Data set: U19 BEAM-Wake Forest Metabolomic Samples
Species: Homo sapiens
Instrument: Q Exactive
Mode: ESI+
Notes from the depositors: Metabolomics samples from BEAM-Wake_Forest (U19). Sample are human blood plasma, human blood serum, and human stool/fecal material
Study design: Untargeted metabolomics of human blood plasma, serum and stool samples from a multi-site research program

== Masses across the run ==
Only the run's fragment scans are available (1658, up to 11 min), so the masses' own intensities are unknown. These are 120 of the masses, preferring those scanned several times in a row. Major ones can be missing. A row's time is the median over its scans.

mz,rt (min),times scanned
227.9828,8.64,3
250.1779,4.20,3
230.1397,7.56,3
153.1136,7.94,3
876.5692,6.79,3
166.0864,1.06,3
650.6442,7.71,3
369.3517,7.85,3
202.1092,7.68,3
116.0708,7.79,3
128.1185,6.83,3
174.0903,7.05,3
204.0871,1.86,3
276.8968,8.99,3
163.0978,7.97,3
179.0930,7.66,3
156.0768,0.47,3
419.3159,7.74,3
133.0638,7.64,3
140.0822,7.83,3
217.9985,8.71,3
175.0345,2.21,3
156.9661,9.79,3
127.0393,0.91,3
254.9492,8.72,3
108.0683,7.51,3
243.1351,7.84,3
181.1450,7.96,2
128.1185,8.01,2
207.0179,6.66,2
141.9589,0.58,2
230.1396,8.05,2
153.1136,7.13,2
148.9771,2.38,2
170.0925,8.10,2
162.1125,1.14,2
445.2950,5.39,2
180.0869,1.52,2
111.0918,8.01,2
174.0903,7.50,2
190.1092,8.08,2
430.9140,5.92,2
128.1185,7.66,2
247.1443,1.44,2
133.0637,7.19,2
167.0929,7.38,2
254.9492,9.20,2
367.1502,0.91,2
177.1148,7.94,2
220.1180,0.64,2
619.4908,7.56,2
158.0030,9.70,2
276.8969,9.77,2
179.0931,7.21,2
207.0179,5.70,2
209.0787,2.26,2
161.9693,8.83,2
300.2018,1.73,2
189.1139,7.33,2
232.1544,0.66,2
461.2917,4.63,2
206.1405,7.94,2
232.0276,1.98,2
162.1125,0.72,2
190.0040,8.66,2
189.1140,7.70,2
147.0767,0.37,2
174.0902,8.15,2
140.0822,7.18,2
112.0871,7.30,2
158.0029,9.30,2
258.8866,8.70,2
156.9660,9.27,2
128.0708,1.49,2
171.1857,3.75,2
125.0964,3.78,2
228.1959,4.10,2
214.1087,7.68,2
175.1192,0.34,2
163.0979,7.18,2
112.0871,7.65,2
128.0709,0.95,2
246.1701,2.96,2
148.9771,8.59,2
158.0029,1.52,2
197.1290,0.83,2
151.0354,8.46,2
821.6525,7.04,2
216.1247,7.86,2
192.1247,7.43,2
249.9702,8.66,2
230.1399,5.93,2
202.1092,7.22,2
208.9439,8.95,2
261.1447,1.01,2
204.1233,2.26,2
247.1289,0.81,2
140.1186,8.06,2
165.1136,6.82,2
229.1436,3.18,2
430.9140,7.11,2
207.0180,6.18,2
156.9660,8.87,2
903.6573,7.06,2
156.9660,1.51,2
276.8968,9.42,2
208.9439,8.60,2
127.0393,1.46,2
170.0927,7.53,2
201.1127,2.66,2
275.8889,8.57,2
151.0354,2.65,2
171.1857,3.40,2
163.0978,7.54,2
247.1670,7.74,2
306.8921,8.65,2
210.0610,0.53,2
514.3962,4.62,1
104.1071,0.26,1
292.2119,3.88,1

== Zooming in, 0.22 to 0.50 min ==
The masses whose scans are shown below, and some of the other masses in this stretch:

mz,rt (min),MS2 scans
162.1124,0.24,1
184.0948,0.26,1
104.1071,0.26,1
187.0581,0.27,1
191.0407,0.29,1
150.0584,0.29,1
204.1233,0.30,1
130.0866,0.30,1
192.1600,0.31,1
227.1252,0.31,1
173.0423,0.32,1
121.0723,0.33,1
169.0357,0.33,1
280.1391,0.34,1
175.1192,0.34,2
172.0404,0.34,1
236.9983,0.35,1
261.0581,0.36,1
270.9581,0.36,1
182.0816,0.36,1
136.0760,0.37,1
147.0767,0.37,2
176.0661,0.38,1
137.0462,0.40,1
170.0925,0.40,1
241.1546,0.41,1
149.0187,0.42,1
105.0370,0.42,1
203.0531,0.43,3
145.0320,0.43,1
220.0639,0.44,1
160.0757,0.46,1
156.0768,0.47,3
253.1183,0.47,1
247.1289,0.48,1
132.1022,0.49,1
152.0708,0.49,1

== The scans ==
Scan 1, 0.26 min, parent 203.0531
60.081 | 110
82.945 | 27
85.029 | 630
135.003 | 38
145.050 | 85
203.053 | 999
Tentative composition C6H12NaO6+.
Peak assignments:
- 203.053 C6H12NaO6+ (precursor)
- 145.050 C6H9O4+
- 85.029 C4H5O2+

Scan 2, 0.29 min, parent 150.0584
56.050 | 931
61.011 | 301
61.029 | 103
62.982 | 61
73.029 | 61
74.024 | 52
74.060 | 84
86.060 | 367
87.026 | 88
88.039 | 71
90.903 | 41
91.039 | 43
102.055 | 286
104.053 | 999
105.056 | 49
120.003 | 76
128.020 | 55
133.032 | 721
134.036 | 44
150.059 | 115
[M+H]+ of C5H11NO2S. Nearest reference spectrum Methionine, CSCCC(N)C(=O)O; the fit is partial, so an isomer is as likely. Class: Organic acids and derivatives > Carboxylic acids and derivatives.
Peak assignments:
- 150.059 C5H12NO2S+ (precursor)
- 133.032 C5H9O2S+ (loss of NH3)
- 104.053 C4H10NS+ (loss of CH2O2)
- 102.055 C4H8NO2+ (loss of CH4S)
- 87.026 C4H7S+ (loss of CH5NO2)
- 74.060 C3H8NO+ (loss of C2H4OS)
- 74.024 C2H4NO2+ (loss of C3H8S)
- 61.011 C2H5S+ (loss of C3H7NO2)
- 56.050 C3H6N+ (loss of C2H6O2S)

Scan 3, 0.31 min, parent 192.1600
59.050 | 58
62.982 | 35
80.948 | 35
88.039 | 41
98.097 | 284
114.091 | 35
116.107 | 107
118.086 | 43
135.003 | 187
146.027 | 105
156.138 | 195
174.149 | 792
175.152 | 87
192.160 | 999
C9H21NO3, [M+H]+: Triisopropanolamine or an isomer (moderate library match). C(C(C)O)N(CC(C)O)CC(C)O.
Peak assignments:
- 192.160 C9H22NO3+ (precursor)
- 174.149 C9H20NO2+ (loss of H2O)
- 156.138 C9H18NO+ (loss of 2 H2O)
- 116.107 C6H14NO+ (loss of C3H8O2)
- 114.091 C6H12NO+
- 98.097 C6H12N+
- 59.050 C3H7O+ (loss of C6H15NO2)

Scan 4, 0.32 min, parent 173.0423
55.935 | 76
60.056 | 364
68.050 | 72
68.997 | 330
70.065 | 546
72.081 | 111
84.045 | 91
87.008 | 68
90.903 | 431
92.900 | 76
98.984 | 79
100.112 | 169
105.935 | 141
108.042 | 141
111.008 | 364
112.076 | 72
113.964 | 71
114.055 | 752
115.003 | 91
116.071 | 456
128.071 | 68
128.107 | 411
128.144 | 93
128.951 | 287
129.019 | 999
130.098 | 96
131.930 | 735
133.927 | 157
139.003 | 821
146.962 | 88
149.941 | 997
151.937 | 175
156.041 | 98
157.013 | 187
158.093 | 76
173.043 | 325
Small ions: 129.019 C5H5O4+, 115.003 C4H3O4+, 68.050 C4H6N+. No formula scored well. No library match.

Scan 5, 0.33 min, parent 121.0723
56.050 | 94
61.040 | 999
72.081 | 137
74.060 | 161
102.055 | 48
Tentative composition C2H9N4O2+. This scan alone may not settle the call.

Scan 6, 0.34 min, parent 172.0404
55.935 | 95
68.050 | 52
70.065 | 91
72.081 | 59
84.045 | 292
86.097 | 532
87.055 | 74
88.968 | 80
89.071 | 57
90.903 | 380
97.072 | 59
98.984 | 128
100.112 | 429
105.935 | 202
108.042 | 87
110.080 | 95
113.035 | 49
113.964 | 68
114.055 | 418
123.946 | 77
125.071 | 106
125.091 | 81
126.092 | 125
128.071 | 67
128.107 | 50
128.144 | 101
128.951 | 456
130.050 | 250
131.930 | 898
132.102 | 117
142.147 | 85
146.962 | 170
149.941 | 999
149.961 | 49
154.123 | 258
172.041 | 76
Elutes with scan 2, and together they fit one molecule, C5H11NO2S, as [M+H]+ there and [M+Na]+ here. So this ion is probably C5H11NNaO2S+.

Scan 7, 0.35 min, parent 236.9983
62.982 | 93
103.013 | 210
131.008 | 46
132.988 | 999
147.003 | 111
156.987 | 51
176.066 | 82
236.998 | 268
Likely inorganic or metal-containing ion. This scan alone may not settle the call.

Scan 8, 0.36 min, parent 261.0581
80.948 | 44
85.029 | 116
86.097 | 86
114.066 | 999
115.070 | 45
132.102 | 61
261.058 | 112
Ion formula C8H14NaO8+; adduct and structure open. This scan alone may not settle the call.

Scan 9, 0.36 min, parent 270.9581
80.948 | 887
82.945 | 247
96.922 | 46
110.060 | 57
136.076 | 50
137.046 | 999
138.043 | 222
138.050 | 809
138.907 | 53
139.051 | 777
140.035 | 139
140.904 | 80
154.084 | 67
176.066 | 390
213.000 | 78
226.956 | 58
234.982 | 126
Likely inorganic or metal-containing ion. This scan alone may not settle the call.

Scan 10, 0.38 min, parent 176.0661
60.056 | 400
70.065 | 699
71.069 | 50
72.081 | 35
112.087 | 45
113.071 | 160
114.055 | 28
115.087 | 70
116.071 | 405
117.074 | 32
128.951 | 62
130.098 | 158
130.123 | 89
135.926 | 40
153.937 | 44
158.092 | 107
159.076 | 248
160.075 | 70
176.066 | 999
Small ions: 113.071 C5H9N2O+. No formula scored well. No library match.

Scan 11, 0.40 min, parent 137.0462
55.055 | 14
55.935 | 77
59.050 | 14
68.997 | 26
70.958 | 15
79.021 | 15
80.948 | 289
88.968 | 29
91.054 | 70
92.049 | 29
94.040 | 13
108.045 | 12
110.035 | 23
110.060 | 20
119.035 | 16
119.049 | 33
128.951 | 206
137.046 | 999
Ion formula C5H5N4O+; adduct and structure open. This scan alone may not settle the call.

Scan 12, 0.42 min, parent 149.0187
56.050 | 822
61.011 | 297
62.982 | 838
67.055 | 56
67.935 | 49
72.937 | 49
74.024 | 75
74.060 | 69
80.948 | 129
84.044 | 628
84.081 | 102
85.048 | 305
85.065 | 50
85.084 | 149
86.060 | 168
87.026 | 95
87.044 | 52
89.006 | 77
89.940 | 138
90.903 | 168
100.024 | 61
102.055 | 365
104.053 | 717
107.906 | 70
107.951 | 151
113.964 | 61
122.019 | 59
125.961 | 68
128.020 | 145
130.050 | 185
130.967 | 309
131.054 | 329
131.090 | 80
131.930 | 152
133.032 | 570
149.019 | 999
Small ions: 74.024 C2H4NO2+. No formula scored well. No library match.

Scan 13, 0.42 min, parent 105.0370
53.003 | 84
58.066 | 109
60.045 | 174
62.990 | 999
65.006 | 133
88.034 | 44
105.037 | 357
Precursor loses C3H6 to 62.990. No formula scored well. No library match.

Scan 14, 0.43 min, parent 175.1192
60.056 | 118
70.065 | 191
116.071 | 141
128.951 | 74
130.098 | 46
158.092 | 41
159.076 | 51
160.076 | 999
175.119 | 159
Ion formula C6H15N4O2+; adduct and structure open. Much of the strong signal is not assigned to this ion.

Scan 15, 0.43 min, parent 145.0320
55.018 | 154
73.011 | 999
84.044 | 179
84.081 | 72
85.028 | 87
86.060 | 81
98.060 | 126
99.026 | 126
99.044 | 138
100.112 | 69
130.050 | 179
Tentative composition C6H9O2S+. The call may need more than this one scan.
Peak assignments:
- 99.044 C5H7O2+ (loss of CH2S)
- 99.026 C5H7S+ (loss of CH2O2)
- 85.028 C4H5O2+ (loss of C2H4S)
- 73.011 C3H5S+ (loss of C3H4O2)
- 55.018 C3H3O+ (loss of C3H6OS)

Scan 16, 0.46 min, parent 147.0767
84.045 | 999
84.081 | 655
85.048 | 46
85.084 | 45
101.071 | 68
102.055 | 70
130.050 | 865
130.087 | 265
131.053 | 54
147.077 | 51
Likely Glutamine, NC(=O)CCC(N)C(=O)O (C5H10N2O3, [M+H]+). Class: Carboxylic acids and derivatives.
Peak assignments:
- 147.077 C5H11N2O3+ (precursor)
- 130.050 C5H8NO3+ (loss of NH3)
- 102.055 C4H8NO2+ (loss of CH3NO)
- 101.071 C4H9N2O+ (loss of CH2O2)
- 84.045 C4H6NO+ (loss of CH5NO2)
Structure candidates for C5H10N2O3 [M+H]+, most likely first:
- 89% Glutamine, NC(=O)CCC(N)C(=O)O
- 11% other

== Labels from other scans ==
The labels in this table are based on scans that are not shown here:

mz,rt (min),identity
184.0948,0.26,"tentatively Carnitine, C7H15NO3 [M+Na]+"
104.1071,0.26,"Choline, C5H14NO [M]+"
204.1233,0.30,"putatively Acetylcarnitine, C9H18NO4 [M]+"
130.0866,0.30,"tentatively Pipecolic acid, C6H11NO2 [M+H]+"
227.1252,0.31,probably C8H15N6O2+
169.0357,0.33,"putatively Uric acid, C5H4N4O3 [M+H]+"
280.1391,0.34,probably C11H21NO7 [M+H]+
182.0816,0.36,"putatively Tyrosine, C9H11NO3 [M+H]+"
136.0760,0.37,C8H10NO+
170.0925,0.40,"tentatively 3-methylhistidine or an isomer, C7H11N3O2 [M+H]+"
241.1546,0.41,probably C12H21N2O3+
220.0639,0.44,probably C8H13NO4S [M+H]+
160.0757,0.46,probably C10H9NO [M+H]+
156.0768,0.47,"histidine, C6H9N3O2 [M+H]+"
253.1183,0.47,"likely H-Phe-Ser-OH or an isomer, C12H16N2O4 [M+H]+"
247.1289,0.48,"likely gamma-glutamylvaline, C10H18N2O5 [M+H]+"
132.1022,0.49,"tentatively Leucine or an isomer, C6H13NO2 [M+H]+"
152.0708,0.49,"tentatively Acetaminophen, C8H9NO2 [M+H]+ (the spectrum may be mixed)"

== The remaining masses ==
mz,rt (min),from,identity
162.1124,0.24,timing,probably [M+H]+ of the molecule that gives 184.0948 (tentatively Carnitine)
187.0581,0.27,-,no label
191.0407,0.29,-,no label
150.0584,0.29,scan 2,"tentatively Methionine or an isomer, C5H11NO2S [M+H]+"
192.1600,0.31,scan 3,"tentatively Triisopropanolamine or an isomer, C9H21NO3 [M+H]+, usually a lab contaminant"
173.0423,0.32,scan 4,no label
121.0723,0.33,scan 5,tentatively C2H9N4O2+
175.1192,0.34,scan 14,probably C6H15N4O2+ (the spectrum may be mixed)
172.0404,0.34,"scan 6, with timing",probably [M+Na]+ of the molecule that gives 150.0584 (tentatively Methionine or an isomer)
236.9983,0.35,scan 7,probably an inorganic or metal-containing ion
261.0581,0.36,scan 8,probably C8H14NaO8+
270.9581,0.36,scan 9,probably an inorganic or metal-containing ion
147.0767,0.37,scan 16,"likely Glutamine, C5H10N2O3 [M+H]+"
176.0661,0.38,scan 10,no label
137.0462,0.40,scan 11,probably C5H5N4O+
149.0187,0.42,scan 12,no label
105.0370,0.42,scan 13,no label
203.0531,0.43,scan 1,tentatively C6H12NaO6+
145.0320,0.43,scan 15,tentatively C6H9O2S+

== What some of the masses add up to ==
- At 0.26 min, 2 masses probably come from one molecule, tentatively Carnitine (C7H15NO3): 184.0948 [M+Na]+ and 162.1124 [M+H]+.
- At 0.29 min, 2 masses probably come from one molecule, tentatively Methionine or an isomer (C5H11NO2S): 150.0584 [M+H]+ and 172.0404 [M+Na]+.